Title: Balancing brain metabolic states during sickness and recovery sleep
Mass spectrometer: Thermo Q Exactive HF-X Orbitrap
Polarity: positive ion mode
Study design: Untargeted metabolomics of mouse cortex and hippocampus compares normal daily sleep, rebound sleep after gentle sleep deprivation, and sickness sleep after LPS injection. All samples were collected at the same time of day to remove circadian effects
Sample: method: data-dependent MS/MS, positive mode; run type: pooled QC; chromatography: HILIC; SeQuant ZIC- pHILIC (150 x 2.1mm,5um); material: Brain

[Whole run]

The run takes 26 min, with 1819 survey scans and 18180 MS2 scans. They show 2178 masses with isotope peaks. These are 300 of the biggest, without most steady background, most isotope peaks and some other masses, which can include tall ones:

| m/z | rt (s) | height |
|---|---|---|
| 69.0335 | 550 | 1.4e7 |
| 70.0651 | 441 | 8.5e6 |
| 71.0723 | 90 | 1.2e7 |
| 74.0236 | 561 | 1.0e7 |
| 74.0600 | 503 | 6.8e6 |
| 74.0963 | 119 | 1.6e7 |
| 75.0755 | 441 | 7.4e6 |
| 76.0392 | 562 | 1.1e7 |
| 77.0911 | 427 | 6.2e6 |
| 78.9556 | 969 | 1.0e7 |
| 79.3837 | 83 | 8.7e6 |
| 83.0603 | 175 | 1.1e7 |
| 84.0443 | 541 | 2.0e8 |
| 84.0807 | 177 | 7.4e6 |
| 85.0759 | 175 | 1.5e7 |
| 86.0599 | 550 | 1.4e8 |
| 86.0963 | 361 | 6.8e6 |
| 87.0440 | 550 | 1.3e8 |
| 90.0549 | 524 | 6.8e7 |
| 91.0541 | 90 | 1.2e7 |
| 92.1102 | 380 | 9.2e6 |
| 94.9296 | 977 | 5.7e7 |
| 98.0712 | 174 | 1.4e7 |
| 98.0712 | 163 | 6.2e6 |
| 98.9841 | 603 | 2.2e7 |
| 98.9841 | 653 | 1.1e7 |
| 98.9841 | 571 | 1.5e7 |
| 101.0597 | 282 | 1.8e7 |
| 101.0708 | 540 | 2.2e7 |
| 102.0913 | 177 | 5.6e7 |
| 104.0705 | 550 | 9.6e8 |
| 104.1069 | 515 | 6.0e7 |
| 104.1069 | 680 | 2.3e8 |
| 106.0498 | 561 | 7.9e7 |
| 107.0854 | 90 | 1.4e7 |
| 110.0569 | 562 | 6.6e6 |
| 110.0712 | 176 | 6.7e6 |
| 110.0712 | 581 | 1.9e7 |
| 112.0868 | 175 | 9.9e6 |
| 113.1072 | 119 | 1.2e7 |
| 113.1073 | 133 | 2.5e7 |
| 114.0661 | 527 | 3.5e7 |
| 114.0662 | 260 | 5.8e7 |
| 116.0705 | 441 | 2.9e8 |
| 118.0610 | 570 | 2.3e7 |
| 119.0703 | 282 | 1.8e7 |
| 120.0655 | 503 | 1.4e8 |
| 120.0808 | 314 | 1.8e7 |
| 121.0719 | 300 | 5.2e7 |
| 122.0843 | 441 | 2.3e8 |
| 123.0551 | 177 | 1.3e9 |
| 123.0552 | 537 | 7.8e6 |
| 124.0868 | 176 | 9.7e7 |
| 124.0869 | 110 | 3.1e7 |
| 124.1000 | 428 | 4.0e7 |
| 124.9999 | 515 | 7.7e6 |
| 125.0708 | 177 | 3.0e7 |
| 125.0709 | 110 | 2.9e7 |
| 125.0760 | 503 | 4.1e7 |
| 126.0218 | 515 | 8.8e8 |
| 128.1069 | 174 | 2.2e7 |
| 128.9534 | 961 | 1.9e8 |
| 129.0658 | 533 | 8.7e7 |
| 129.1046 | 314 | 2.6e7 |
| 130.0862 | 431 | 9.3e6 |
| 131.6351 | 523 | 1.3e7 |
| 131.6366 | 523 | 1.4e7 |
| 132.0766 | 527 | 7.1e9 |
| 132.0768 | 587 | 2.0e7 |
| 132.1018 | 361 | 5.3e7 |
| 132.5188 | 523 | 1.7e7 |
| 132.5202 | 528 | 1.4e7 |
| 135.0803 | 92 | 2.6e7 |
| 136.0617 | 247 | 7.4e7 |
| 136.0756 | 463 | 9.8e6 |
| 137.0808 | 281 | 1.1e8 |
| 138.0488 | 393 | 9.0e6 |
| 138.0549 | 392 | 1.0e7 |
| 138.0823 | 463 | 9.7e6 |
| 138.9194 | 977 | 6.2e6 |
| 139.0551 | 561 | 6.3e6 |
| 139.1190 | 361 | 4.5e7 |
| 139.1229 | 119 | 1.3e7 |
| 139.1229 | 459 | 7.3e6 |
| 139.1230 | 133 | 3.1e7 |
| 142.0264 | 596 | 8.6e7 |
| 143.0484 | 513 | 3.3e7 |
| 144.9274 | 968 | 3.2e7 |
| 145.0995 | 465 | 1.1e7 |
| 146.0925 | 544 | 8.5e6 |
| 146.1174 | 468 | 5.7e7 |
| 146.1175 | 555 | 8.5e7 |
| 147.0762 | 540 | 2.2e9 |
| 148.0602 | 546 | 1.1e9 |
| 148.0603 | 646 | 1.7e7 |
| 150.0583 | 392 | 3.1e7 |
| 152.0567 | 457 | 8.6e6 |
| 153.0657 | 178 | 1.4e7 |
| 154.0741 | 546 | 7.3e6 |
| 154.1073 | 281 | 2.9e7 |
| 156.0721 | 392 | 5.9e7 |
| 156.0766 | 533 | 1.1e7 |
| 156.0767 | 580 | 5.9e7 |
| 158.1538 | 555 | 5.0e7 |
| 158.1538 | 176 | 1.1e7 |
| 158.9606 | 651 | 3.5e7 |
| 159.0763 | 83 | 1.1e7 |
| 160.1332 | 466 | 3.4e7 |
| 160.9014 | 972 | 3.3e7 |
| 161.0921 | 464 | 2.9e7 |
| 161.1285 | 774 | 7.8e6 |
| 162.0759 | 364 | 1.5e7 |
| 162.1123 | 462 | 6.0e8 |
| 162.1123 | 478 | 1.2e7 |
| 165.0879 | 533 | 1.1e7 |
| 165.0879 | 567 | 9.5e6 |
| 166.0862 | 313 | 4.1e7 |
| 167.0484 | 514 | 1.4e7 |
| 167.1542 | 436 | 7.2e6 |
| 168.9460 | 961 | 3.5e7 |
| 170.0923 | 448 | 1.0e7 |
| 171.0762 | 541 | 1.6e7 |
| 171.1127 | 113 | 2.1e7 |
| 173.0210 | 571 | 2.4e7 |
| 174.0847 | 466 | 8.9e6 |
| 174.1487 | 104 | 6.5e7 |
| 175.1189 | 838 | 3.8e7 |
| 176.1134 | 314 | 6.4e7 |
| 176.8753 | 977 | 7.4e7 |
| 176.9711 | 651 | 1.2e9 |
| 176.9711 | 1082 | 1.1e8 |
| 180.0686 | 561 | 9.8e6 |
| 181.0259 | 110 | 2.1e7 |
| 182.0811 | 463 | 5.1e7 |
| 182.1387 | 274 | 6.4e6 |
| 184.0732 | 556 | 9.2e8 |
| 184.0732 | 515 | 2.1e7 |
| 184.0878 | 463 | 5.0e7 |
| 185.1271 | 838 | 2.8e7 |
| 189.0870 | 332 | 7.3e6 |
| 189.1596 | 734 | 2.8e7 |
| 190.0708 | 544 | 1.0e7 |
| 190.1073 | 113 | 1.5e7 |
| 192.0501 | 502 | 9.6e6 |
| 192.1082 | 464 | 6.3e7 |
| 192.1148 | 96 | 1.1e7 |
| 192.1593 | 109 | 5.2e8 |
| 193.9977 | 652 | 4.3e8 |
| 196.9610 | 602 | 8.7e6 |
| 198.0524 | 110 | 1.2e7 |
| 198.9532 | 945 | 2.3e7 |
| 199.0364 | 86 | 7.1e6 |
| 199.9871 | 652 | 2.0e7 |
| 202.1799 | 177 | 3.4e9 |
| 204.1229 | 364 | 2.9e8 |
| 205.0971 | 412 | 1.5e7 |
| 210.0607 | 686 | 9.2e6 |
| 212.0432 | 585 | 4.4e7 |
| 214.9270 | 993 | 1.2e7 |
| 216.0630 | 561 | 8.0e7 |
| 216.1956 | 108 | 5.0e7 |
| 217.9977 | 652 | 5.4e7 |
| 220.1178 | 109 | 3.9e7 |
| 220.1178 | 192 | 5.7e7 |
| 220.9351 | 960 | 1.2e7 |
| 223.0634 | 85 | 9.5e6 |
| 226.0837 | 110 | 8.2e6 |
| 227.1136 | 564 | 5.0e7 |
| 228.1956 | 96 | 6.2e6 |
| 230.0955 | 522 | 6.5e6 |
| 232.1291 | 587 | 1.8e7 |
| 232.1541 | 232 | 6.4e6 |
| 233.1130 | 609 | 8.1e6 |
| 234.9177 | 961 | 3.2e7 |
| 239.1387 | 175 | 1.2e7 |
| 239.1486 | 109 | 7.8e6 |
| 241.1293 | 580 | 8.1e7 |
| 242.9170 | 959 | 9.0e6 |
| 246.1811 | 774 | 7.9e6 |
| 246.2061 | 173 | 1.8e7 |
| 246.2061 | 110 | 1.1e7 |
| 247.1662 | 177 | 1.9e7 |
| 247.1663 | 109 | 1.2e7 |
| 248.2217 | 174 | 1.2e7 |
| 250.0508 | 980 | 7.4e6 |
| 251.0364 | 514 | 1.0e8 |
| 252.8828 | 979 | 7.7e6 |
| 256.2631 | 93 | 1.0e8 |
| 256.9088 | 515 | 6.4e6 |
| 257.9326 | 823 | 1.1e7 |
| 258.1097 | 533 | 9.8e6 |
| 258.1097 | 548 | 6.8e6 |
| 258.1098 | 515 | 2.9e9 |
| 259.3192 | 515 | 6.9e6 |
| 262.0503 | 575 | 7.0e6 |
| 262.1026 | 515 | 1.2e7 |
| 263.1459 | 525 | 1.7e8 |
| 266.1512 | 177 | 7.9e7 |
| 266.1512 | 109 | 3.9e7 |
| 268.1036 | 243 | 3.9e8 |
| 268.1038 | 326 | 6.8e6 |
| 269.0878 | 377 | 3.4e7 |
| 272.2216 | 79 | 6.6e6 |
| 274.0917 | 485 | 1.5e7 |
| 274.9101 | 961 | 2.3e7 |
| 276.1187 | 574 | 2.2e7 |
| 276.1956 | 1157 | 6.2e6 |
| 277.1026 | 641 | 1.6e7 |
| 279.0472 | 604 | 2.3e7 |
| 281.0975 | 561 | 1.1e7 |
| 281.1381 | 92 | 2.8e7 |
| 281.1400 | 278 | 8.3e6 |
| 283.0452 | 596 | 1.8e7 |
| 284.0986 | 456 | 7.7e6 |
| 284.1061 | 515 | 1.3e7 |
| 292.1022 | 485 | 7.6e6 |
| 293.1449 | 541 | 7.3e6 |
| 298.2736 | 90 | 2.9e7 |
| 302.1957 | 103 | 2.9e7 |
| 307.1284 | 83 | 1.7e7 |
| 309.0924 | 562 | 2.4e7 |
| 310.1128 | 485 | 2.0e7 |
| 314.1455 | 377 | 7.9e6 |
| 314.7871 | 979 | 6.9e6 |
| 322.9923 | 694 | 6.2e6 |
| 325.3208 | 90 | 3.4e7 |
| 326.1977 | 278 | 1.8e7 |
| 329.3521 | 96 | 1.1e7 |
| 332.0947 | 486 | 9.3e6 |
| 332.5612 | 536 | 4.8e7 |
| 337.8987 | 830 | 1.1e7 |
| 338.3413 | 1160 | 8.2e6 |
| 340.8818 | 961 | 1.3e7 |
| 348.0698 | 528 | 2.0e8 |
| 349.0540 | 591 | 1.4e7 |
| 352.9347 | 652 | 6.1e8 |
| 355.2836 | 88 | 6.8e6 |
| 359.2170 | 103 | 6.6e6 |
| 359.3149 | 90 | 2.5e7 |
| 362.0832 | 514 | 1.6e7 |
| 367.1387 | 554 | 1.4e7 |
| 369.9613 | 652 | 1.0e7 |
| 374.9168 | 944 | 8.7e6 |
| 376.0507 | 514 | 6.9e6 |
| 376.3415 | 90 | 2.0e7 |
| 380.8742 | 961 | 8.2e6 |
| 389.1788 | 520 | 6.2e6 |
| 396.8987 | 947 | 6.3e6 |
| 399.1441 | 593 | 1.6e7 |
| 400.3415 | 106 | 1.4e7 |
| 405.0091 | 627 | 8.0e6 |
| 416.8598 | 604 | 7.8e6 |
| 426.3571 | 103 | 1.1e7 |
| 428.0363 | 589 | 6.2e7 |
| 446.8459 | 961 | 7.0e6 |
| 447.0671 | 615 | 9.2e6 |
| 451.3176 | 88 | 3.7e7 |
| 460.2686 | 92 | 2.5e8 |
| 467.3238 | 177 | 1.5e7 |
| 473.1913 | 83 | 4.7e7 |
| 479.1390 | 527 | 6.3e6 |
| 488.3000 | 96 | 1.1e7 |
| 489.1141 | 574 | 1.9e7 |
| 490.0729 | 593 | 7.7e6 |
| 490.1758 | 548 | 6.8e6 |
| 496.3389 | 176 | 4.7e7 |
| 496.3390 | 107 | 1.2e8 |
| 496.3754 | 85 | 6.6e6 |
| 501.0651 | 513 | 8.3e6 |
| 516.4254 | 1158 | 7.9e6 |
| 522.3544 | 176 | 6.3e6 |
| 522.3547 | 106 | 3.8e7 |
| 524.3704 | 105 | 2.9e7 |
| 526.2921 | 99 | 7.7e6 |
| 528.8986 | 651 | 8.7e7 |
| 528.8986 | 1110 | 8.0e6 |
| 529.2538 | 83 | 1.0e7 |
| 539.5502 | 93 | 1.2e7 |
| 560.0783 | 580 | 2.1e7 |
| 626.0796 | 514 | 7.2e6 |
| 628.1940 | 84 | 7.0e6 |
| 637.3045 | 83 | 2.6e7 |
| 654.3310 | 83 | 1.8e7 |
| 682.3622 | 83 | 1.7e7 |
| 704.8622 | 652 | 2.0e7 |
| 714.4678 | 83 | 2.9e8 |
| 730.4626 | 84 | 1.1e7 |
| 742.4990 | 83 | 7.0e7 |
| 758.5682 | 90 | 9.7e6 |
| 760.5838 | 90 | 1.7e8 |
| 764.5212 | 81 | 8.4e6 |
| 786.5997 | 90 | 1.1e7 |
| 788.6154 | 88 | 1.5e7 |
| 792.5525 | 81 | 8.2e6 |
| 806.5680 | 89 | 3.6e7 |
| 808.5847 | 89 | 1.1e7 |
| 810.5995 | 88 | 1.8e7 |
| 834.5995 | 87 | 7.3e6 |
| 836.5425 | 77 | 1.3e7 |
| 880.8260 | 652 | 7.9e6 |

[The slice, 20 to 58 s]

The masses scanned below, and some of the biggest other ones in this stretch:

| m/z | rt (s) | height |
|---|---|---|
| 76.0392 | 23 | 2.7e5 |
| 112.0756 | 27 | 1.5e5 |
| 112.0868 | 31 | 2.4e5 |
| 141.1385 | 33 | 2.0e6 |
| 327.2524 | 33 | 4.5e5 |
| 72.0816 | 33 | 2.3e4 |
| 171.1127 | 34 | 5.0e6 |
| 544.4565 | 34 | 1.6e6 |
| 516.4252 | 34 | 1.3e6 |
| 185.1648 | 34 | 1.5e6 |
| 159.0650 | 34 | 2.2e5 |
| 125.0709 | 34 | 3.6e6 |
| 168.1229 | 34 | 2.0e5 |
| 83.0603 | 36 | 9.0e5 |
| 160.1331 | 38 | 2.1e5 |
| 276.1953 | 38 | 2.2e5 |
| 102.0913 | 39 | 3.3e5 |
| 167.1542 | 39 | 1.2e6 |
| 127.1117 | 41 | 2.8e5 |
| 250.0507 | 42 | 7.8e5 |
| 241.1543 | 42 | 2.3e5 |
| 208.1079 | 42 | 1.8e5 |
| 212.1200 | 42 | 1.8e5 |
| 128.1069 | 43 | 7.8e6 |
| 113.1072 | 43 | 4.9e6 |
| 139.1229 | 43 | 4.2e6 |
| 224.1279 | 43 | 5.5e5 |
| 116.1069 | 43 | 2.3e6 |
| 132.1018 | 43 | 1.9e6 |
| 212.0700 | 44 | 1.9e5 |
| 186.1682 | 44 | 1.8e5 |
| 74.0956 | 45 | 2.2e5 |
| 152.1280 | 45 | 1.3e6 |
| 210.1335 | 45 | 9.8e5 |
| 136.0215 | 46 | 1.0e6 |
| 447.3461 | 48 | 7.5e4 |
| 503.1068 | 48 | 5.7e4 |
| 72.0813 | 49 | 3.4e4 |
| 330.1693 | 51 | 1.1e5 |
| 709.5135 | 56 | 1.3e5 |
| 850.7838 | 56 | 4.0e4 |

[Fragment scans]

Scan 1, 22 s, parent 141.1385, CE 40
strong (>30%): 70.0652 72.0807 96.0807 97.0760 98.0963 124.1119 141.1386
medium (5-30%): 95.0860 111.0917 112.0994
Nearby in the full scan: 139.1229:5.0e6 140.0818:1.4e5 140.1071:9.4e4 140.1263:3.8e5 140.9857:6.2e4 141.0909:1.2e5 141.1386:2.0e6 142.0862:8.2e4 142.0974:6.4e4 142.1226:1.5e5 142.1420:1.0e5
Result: The ion is C8H17N2+.
Assigned peaks:
70.0652 = C4H8N+ (C4H9N lost)
72.0807 = C4H10N+ (C4H7N lost)
95.0860 = C7H11+ (CH6N2 lost)
96.0807 = C6H10N+ (C2H7N lost)
97.0760 = C5H9N2+ (C3H8 lost)
98.0963 = C6H12N+ (C2H5N lost)
111.0917 = C6H11N2+ (C2H6 lost)
124.1119 = C8H14N+ (NH3 lost)
141.1386 = C8H17N2+ precursor

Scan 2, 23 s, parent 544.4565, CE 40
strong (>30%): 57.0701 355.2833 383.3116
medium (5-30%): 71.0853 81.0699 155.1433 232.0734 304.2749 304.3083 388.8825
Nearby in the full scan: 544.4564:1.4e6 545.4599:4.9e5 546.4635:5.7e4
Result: Ion formula probably C31H62NO6+.
Assigned peaks:
57.0701 = C4H9+
71.0853 = C5H11+
81.0699 = C6H9+
155.1433 = C10H19O+
355.2833 = C21H39O4+

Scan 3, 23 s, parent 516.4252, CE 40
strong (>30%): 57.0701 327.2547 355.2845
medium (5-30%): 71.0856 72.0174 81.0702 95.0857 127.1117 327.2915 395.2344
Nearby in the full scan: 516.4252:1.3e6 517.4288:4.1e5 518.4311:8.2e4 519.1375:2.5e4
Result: C29H58NO6+; most likely C29H54O6 as [M+NH4]+. No structure assigned. Class: Glycerolipids.
Assigned peaks:
57.0701 = C4H9+
71.0856 = C5H11+
81.0702 = C6H9+
95.0857 = C7H11+
127.1117 = C8H15O+
355.2845 = C21H39O4+

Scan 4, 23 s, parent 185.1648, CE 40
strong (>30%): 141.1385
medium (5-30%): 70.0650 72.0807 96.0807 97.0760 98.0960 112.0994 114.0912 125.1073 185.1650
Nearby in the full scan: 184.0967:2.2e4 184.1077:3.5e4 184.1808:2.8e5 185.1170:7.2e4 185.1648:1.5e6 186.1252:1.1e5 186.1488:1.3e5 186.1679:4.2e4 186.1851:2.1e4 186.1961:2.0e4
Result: The ion is C10H21N2O+.
Assigned peaks:
70.0650 = C4H8N+
72.0807 = C4H10N+
96.0807 = C6H10N+ (C4H11NO lost)
97.0760 = C5H9N2+ (C5H12O lost)
98.0960 = C6H12N+ (C4H9NO lost)
114.0912 = C6H12NO+ (C4H9N lost)
125.1073 = C7H13N2+ (C3H8O lost)
141.1385 = C8H17N2+ (C2H4O lost)
185.1650 = C10H21N2O+ precursor

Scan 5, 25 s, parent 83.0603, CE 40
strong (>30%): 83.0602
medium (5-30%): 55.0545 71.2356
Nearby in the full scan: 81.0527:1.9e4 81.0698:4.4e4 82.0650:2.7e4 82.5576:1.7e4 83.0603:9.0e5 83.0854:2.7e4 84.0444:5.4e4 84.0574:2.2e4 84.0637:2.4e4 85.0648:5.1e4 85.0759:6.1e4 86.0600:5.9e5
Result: The ion is C4H7N2+. This scan alone may not settle the call.

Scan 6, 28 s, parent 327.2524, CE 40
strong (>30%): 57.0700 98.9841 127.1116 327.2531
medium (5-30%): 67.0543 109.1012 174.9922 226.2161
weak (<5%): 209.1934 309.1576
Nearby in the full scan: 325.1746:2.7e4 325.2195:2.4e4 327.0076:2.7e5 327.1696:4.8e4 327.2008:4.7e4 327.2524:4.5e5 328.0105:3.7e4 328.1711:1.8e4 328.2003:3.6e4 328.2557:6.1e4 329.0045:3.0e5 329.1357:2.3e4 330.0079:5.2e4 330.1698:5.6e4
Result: The ion is C19H35O4+. May be an in-source fragment.

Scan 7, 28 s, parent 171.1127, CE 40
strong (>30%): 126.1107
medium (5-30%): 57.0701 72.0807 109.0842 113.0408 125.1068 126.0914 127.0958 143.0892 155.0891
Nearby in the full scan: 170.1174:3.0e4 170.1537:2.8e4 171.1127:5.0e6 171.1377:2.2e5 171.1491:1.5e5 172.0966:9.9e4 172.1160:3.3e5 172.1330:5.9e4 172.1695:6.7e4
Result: C8H15N2O2+; most likely C8H14N2O2 as [M+H]+. No structure assigned. Much of the strong signal is not assigned to this ion.

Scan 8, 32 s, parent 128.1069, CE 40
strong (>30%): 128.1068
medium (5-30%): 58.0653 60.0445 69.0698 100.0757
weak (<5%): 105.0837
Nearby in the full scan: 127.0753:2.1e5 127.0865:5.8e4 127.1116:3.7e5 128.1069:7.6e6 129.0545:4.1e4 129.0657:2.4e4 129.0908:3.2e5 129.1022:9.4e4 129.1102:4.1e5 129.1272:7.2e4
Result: The ion is C7H14NO+.
Assigned peaks:
58.0653 = C3H8N+ (C4H6O lost)
60.0445 = C2H6NO+ (C5H8 lost)
69.0698 = C5H9+ (C2H5NO lost)
100.0757 = C5H10NO+ (C2H4 lost)
128.1068 = C7H14NO+ precursor

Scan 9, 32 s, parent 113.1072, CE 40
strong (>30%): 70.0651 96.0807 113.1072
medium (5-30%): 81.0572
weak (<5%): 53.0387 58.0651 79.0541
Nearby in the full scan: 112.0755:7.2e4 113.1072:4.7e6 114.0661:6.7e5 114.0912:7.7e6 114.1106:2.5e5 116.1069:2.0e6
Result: The ion is C6H13N2+.
Assigned peaks:
70.0651 = C4H8N+ (C2H5N lost)
96.0807 = C6H10N+ (NH3 lost)
113.1072 = C6H13N2+ precursor

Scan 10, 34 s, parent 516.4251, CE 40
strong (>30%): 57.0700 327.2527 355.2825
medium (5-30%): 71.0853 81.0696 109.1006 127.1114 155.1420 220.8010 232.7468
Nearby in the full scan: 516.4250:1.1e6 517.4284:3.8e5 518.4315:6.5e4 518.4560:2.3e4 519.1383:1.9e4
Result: The ion is C29H58NO6+. Class: Glycerolipids.
Assigned peaks:
57.0700 = C4H9+
71.0853 = C5H11+
81.0696 = C6H9+
109.1006 = C8H13+
127.1114 = C8H15O+
155.1420 = C10H19O+
327.2527 = C19H35O4+

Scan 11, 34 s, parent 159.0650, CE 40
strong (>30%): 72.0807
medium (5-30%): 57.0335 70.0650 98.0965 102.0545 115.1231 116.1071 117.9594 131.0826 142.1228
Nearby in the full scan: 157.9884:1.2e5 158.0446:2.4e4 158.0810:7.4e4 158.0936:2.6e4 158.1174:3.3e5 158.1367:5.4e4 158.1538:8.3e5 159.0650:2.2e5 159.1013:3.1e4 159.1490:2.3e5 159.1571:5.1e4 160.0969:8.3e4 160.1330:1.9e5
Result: Fragments with one fitting formula: 102.0545 C4H8NO2+, 57.0335 C3H5O+. No confident formula. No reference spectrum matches. The spectrum may be mixed.

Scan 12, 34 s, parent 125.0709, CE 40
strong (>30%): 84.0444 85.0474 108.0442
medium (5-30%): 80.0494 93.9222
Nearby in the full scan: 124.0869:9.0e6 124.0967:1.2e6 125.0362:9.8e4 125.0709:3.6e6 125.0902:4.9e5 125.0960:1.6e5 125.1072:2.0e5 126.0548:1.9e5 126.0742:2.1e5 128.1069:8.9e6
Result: The ion is C6H9N2O+.
Assigned peaks:
80.0494 = C5H6N+ (CH3NO lost)
84.0444 = C4H6NO+ (C2H3N lost)
108.0442 = C6H6NO+ (NH3 lost)

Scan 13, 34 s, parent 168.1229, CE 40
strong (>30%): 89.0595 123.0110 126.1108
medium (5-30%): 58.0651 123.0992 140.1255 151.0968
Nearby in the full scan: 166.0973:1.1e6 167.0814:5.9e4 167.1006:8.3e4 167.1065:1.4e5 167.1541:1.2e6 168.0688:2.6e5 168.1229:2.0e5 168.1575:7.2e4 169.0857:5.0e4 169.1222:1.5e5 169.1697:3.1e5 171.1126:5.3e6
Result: The ion is C6H18NO4+. The spectrum may be mixed.

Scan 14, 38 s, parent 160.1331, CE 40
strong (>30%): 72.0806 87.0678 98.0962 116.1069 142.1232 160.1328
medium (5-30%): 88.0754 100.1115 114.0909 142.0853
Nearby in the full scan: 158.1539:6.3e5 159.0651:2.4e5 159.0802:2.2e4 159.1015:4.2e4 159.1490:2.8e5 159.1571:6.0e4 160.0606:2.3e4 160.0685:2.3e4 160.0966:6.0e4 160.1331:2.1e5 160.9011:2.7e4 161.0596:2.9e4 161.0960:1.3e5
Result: The ion is C8H18NO2+.
Assigned peaks:
72.0806 = C4H10N+ (C4H8O2 lost)
88.0754 = C4H10NO+ (C4H8O lost)
98.0962 = C6H12N+ (C2H6O2 lost)
100.1115 = C6H14N+ (C2H4O2 lost)
114.0909 = C6H12NO+ (C2H6O lost)
116.1069 = C6H14NO+ (C2H4O lost)
142.1232 = C8H16NO+ (H2O lost)
160.1328 = C8H18NO2+ precursor

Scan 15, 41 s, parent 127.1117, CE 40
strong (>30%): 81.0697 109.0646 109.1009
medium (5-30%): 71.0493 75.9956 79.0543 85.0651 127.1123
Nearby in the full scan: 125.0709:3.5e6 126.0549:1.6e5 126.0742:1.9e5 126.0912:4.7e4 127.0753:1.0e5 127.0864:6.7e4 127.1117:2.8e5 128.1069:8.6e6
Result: The ion is C8H15O+. May be an in-source fragment.
Assigned peaks:
71.0493 = C4H7O+ (C4H8 lost)
79.0543 = C6H7+
81.0697 = C6H9+ (C2H6O lost)
85.0651 = C5H9O+ (C3H6 lost)
109.1009 = C8H13+ (H2O lost)
127.1123 = C8H15O+ precursor

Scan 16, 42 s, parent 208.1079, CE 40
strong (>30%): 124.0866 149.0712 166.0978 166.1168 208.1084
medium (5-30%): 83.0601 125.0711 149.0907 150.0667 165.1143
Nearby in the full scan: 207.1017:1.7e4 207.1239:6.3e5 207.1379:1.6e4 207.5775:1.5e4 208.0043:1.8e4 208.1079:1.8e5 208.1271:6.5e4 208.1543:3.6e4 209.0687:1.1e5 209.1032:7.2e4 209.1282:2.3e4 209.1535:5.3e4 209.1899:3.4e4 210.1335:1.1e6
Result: The ion is C10H14N3O2+.
Assigned peaks:
83.0601 = C4H7N2+
124.0866 = C6H10N3+ (C4H4O2 lost)
125.0711 = C6H9N2O+ (C4H5NO lost)
149.0712 = C8H9N2O+ (C2H5NO lost)
150.0667 = C7H8N3O+ (C3H6O lost)
166.0978 = C8H12N3O+ (C2H2O lost)
208.1084 = C10H14N3O2+ precursor

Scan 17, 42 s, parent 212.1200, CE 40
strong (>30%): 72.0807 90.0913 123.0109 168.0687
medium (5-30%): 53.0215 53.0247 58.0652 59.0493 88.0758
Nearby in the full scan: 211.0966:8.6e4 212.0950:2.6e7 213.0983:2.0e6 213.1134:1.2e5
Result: Fragments with one fitting formula: 72.0807 C4H10N+, 58.0652 C3H8N+. No confident formula. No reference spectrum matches. The spectrum may be mixed.

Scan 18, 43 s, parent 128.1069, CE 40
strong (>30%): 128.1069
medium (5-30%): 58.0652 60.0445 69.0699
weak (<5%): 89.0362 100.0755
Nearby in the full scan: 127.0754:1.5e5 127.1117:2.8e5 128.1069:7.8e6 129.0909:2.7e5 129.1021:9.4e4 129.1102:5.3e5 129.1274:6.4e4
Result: The ion is C7H14NO+.
Assigned peaks:
58.0652 = C3H8N+ (C4H6O lost)
60.0445 = C2H6NO+ (C5H8 lost)
69.0699 = C5H9+ (C2H5NO lost)
100.0755 = C5H10NO+ (C2H4 lost)
128.1069 = C7H14NO+ precursor

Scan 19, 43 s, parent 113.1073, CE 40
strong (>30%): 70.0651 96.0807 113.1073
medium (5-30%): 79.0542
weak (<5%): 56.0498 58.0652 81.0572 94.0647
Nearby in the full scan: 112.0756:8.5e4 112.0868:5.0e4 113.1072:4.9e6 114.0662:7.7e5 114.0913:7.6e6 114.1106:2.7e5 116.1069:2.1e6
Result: The ion is C6H13N2+.
Assigned peaks:
70.0651 = C4H8N+ (C2H5N lost)
96.0807 = C6H10N+ (NH3 lost)
113.1073 = C6H13N2+ precursor

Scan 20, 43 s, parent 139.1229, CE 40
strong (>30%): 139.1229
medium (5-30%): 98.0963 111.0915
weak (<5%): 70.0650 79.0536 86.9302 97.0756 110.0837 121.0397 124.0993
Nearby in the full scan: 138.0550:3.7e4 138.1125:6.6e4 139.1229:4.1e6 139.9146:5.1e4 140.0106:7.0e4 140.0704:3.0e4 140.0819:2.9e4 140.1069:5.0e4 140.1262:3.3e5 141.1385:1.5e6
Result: The ion is C8H15N2+.
Assigned peaks:
70.0650 = C4H8N+ (C4H7N lost)
79.0536 = C6H7+ (C2H8N2 lost)
97.0756 = C5H9N2+ (C3H6 lost)
98.0963 = C6H12N+ (C2H3N lost)
111.0915 = C6H11N2+ (C2H4 lost)
139.1229 = C8H15N2+ precursor

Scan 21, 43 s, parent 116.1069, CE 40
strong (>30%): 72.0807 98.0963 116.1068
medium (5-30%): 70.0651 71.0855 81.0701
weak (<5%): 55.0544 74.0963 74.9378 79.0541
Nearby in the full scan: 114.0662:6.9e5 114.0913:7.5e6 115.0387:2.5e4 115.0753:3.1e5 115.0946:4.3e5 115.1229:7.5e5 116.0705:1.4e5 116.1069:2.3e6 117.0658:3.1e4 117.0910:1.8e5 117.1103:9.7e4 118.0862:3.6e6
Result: The ion is C6H14NO+.
Assigned peaks:
70.0651 = C4H8N+ (C2H6O lost)
71.0855 = C5H11+ (CH3NO lost)
72.0807 = C4H10N+ (C2H4O lost)
81.0701 = C6H9+ (H2O + NH3 lost)
98.0963 = C6H12N+ (H2O lost)
116.1068 = C6H14NO+ precursor

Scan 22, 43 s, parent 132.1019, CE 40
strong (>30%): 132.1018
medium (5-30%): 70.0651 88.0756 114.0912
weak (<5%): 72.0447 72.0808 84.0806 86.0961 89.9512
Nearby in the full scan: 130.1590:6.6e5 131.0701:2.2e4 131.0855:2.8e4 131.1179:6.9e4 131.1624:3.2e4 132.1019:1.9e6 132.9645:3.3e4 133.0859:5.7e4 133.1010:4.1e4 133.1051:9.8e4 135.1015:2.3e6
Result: Formula C6H13NO2, ion [M+H]+. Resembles 4-(2-Hydroxyethyl)morpholine (C1CN(CCO)CCO1) but not peak for peak; possibly an isomer.
Assigned peaks:
70.0651 = C4H8N+ (C2H6O2 lost)
84.0806 = C5H10N+ (CH4O2 lost)
86.0961 = C5H12N+ (CH2O2 lost)
88.0756 = C4H10NO+ (C2H4O lost)
114.0912 = C6H12NO+ (H2O lost)
132.1018 = C6H14NO2+ precursor

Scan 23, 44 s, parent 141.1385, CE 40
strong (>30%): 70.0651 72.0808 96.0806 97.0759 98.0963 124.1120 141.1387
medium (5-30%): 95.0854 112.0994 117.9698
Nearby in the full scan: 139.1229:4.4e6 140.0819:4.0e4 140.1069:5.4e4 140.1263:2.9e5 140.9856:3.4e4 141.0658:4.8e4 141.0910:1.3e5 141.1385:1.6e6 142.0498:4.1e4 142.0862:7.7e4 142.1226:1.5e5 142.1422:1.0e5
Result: The ion is C8H17N2+.
Assigned peaks:
70.0651 = C4H8N+ (C4H9N lost)
72.0808 = C4H10N+ (C4H7N lost)
95.0854 = C7H11+ (CH6N2 lost)
96.0806 = C6H10N+ (C2H7N lost)
97.0759 = C5H9N2+ (C3H8 lost)
98.0963 = C6H12N+ (C2H5N lost)
124.1120 = C8H14N+ (NH3 lost)
141.1387 = C8H17N2+ precursor

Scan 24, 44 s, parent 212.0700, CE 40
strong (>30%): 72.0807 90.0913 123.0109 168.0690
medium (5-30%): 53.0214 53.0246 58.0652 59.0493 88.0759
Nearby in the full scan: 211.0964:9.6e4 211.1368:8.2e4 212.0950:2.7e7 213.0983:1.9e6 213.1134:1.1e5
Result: Fragments with one fitting formula: 90.0913 C4H12NO+, 88.0759 C4H10NO+, 72.0807 C4H10N+, 59.0493 C3H7O+, 58.0652 C3H8N+. No confident formula. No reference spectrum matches. The spectrum may be mixed.

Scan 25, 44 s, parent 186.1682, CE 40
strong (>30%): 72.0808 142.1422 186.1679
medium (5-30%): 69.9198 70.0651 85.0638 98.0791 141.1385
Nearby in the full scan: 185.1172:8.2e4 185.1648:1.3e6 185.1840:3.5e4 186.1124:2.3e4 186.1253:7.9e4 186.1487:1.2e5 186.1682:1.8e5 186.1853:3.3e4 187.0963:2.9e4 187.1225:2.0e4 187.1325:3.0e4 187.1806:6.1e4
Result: The ion is C10H21N2O+. The selected precursor is its M+1 isotope peak. The spectrum may be mixed.

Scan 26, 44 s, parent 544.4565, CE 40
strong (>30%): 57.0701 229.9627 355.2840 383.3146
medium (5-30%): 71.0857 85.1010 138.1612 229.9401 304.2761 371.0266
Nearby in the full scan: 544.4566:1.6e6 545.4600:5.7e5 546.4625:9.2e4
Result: C31H62NO6+; most likely C31H58O6 as [M+NH4]+. No structure assigned. Class: Glycerolipids.
Assigned peaks:
57.0701 = C4H9+
71.0857 = C5H11+
85.1010 = C6H13+
355.2840 = C21H39O4+
383.3146 = C23H43O4+

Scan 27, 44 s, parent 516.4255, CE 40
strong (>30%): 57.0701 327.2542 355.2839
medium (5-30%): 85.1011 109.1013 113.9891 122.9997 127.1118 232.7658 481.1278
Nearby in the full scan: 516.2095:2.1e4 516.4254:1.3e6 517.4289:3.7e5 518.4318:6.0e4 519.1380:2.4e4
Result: C29H58NO6+; most likely C29H54O6 as [M+NH4]+. No structure assigned.
Assigned peaks:
57.0701 = C4H9+
85.1011 = C6H13+
109.1013 = C8H13+
127.1118 = C8H15O+
355.2839 = C21H39O4+

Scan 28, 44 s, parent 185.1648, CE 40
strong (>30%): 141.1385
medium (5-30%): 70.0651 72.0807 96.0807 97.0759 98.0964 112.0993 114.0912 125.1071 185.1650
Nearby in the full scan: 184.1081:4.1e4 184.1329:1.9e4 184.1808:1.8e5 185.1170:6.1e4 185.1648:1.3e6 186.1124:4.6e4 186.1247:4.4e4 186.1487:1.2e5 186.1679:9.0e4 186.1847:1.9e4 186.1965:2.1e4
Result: The ion is C10H21N2O+.
Assigned peaks:
70.0651 = C4H8N+
72.0807 = C4H10N+
96.0807 = C6H10N+ (C4H11NO lost)
97.0759 = C5H9N2+ (C5H12O lost)
98.0964 = C6H12N+ (C4H9NO lost)
114.0912 = C6H12NO+ (C4H9N lost)
125.1071 = C7H13N2+ (C3H8O lost)
141.1385 = C8H17N2+ (C2H4O lost)
185.1650 = C10H21N2O+ precursor

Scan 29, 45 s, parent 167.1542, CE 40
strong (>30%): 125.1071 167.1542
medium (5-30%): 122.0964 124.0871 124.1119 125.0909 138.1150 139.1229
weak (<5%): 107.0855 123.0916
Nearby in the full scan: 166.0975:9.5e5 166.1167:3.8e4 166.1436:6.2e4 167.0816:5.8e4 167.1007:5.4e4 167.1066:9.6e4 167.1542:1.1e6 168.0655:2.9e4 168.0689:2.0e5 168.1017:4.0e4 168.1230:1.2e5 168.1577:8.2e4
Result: The ion is C10H19N2+.
Assigned peaks:
107.0855 = C8H11+ (C2H8N2 lost)
122.0964 = C8H12N+ (C2H7N lost)
123.0916 = C7H11N2+ (C3H8 lost)
124.1119 = C8H14N+ (C2H5N lost)
125.1071 = C7H13N2+ (C3H6 lost)
139.1229 = C8H15N2+ (C2H4 lost)
167.1542 = C10H19N2+ precursor

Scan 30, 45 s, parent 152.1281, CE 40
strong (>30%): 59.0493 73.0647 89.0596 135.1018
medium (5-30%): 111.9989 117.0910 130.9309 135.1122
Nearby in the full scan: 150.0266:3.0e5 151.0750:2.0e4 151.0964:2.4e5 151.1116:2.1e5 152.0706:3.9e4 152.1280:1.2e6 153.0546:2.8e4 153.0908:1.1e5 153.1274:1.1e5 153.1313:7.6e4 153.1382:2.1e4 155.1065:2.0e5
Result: C6H18NO3+; most likely C6H14O3 as [M+NH4]+. No structure assigned. Class: Organooxygen compounds.
Assigned peaks:
59.0493 = C3H7O+
73.0647 = C4H9O+
89.0596 = C4H9O2+
117.0910 = C6H13O2+ (H2O + NH3 lost)
135.1018 = C6H15O3+ (NH3 lost)

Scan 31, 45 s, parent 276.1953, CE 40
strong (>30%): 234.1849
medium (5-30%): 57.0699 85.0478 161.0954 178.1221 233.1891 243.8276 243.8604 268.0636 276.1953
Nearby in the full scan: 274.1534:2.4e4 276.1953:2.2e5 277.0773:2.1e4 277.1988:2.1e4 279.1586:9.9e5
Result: The ion is C17H26NO2+.
Assigned peaks:
57.0699 = C4H9+
161.0954 = C11H13O+
178.1221 = C11H16NO+ (C6H10O lost)
233.1891 = C16H25O+ (HNCO lost)
234.1849 = C15H24NO+ (C2H2O lost)
276.1953 = C17H26NO2+ precursor
Possible structures for C17H25NO2 [M+H]+ (probability):
(2,4-ditert-butyl-6-methanimidoylphenyl) acetate, CC(=O)Oc1c(C=N)cc(C(C)(C)C)cc1C(C)(C)C (0.11)
other (0.89)

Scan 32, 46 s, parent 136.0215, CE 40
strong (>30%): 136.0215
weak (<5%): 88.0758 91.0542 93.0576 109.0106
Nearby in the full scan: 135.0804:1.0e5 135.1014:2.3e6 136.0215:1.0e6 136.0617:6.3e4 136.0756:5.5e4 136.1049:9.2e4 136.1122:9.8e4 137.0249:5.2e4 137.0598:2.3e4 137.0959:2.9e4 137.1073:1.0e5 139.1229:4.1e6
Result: The ion is C7H6NS+.
Assigned peaks:
109.0106 = C6H5S+ (HCN lost)
136.0215 = C7H6NS+ precursor

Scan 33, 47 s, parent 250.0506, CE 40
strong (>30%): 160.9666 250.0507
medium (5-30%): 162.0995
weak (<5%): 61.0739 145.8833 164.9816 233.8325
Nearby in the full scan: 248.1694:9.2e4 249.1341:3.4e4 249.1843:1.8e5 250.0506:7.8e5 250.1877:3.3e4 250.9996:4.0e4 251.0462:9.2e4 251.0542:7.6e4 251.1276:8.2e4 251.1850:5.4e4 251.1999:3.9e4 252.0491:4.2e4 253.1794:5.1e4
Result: Likely inorganic or metal-containing ion.

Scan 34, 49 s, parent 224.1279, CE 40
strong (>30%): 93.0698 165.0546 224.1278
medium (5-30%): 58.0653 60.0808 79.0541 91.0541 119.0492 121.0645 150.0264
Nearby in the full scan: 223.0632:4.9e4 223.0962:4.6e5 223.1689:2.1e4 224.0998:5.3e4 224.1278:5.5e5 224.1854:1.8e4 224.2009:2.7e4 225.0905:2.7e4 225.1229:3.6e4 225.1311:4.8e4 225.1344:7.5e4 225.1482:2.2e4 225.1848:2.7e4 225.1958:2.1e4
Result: The ion is C12H18NO3+.
Assigned peaks:
58.0653 = C3H8N+
60.0808 = C3H10N+
79.0541 = C6H7+
91.0541 = C7H7+
93.0698 = C7H9+
119.0492 = C8H7O+
121.0645 = C8H9O+
165.0546 = C9H9O3+ (C3H9N lost)
224.1278 = C12H18NO3+ precursor
Possible structures for C12H18NO3 [M]+ (probability):
tyrosine betaine, C[N+](C)(C)C(Cc1ccc(O)cc1)C(=O)O (0.10)
C[N+](C)(C)CC(OC(=O)O)c1ccccc1 (in silico) (0.05)
other (0.85)

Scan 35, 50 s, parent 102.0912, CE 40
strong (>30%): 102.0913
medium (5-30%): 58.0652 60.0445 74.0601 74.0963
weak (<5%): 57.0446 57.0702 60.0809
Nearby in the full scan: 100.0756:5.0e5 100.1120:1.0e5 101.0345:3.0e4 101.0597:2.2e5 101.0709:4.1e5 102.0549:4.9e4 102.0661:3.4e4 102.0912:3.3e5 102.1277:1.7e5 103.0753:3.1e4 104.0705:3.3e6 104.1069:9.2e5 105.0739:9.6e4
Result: The ion is C5H12NO+. Class: Carboxylic acids and derivatives.
Assigned peaks:
57.0702 = C4H9+ (CH3NO lost)
58.0652 = C3H8N+ (C2H4O lost)
60.0445 = C2H6NO+ (C3H6 lost)
60.0809 = C3H10N+ (C2H2O lost)
74.0601 = C3H8NO+ (C2H4 lost)
74.0963 = C4H12N+ (CO lost)
102.0913 = C5H12NO+ precursor

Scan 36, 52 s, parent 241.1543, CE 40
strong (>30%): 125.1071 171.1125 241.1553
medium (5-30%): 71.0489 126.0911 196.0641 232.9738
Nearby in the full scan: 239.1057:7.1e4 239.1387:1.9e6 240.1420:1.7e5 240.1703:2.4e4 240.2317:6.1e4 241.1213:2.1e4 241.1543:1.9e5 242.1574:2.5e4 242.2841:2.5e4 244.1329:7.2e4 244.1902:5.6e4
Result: The ion is C12H21N2O3+. Class: Carboxylic acids and derivatives.
Assigned peaks:
71.0489 = C4H7O+
125.1071 = C7H13N2+
126.0911 = C7H12NO+
171.1125 = C8H15N2O2+ (C4H6O lost)
241.1553 = C12H21N2O3+ precursor

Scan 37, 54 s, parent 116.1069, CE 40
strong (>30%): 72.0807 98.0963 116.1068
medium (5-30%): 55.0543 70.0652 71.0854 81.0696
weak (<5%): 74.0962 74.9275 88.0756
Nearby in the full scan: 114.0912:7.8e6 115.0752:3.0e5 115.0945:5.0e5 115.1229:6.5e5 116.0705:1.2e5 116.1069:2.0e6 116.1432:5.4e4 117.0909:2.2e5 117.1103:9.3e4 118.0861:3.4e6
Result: The ion is C6H14NO+.
Assigned peaks:
55.0543 = C4H7+ (C2H7NO lost)
70.0652 = C4H8N+ (C2H6O lost)
71.0854 = C5H11+ (CH3NO lost)
72.0807 = C4H10N+ (C2H4O lost)
74.0962 = C4H12N+ (C2H2O lost)
81.0696 = C6H9+ (H2O + NH3 lost)
88.0756 = C4H10NO+ (C2H4 lost)
98.0963 = C6H12N+ (H2O lost)
116.1068 = C6H14NO+ precursor

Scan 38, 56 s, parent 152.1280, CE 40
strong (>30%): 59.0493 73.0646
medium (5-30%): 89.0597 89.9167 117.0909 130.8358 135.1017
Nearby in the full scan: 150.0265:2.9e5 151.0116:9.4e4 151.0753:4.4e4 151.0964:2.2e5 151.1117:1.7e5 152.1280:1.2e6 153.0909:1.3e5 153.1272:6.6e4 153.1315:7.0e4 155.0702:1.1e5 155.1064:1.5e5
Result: C6H18NO3+; most likely C6H14O3 as [M+NH4]+. No structure assigned. Class: Organooxygen compounds.
Assigned peaks:
59.0493 = C3H7O+
73.0646 = C4H9O+
89.0597 = C4H9O2+
117.0909 = C6H13O2+ (H2O + NH3 lost)
135.1017 = C6H15O3+ (NH3 lost)

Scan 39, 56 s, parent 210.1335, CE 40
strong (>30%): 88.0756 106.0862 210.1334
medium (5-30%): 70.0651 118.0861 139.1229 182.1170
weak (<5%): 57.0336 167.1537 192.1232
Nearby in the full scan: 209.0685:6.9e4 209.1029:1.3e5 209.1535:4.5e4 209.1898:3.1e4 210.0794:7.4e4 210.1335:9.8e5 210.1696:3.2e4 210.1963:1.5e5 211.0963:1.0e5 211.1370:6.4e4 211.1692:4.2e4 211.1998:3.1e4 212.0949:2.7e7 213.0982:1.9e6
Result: The ion is C8H20NO5+. Class: Organonitrogen compounds.
Assigned peaks:
57.0336 = C3H5O+
70.0651 = C4H8N+
88.0756 = C4H10NO+
106.0862 = C4H12NO2+
118.0861 = C5H12NO2+ (C3H8O3 lost)
192.1232 = C8H18NO4+ (H2O lost)
210.1334 = C8H20NO5+ precursor

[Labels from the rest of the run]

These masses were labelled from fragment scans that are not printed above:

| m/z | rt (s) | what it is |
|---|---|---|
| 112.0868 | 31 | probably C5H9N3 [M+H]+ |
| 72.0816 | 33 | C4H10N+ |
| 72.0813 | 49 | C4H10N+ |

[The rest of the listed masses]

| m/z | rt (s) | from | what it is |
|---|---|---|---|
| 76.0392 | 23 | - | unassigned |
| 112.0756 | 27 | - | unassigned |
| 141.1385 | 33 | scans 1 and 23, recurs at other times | C8H17N2+ (perhaps background, or a peak's tail) |
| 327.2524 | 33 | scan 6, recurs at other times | probably C19H35O4+ (perhaps background, or a peak's tail) |
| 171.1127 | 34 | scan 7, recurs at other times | probably C8H14N2O2 [M+H]+ (the spectrum may be mixed) (perhaps background, or a peak's tail) |
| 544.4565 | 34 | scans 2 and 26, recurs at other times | probably C31H58O6 [M+NH4]+ (perhaps background, or a peak's tail) |
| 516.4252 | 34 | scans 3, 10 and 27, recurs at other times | probably C29H54O6 [M+NH4]+ (perhaps background, or a peak's tail) |
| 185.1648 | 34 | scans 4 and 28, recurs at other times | C10H21N2O+ (perhaps background, or a peak's tail) |
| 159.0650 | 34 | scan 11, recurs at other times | unassigned (perhaps background, or a peak's tail) |
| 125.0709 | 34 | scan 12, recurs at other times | C6H9N2O+ (perhaps background, or a peak's tail) |
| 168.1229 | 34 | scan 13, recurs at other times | probably C6H18NO4+ (the spectrum may be mixed) (perhaps background, or a peak's tail) |
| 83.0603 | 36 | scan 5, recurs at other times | probably C4H7N2+ (perhaps background, or a peak's tail) |
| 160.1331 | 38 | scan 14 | C8H18NO2+ |
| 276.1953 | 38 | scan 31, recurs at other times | C17H26NO2+ (perhaps background, or a peak's tail) |
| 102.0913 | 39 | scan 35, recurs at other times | C5H12NO+ (perhaps background, or a peak's tail) |
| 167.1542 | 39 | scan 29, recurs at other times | C10H19N2+ (perhaps background, or a peak's tail) |
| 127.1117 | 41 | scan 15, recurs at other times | C8H15O+ (perhaps background, or a peak's tail) |
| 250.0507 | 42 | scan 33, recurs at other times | probably an inorganic or metal-containing ion (perhaps background, or a peak's tail) |
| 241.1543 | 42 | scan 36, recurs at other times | C12H21N2O3+ (perhaps background, or a peak's tail) |
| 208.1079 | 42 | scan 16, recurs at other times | C10H14N3O2+ (perhaps background, or a peak's tail) |
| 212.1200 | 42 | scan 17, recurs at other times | unassigned (perhaps background, or a peak's tail) |
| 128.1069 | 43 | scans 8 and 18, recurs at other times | C7H14NO+ (perhaps background, or a peak's tail) |
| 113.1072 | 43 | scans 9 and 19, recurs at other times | C6H13N2+ (perhaps background, or a peak's tail) |
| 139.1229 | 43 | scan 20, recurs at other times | C8H15N2+ (perhaps background, or a peak's tail) |
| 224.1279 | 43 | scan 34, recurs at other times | C12H18NO3+ (perhaps background, or a peak's tail) |
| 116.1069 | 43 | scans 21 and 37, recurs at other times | C6H14NO+ (perhaps background, or a peak's tail) |
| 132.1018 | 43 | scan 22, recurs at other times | tentatively 4-(2-Hydroxyethyl)morpholine or an isomer, C6H13NO2 [M+H]+, usually a lab contaminant (perhaps background, or a peak's tail) |
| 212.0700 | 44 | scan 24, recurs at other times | unassigned (perhaps background, or a peak's tail) |
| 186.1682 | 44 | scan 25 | perhaps an isotope peak of C10H21N2O+ |
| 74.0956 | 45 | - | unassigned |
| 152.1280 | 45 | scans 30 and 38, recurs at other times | probably C6H14O3 [M+NH4]+ (perhaps background, or a peak's tail) |
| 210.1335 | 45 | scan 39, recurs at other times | C8H20NO5+ (perhaps background, or a peak's tail) |
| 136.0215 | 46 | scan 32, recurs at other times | C7H6NS+ (perhaps background, or a peak's tail) |
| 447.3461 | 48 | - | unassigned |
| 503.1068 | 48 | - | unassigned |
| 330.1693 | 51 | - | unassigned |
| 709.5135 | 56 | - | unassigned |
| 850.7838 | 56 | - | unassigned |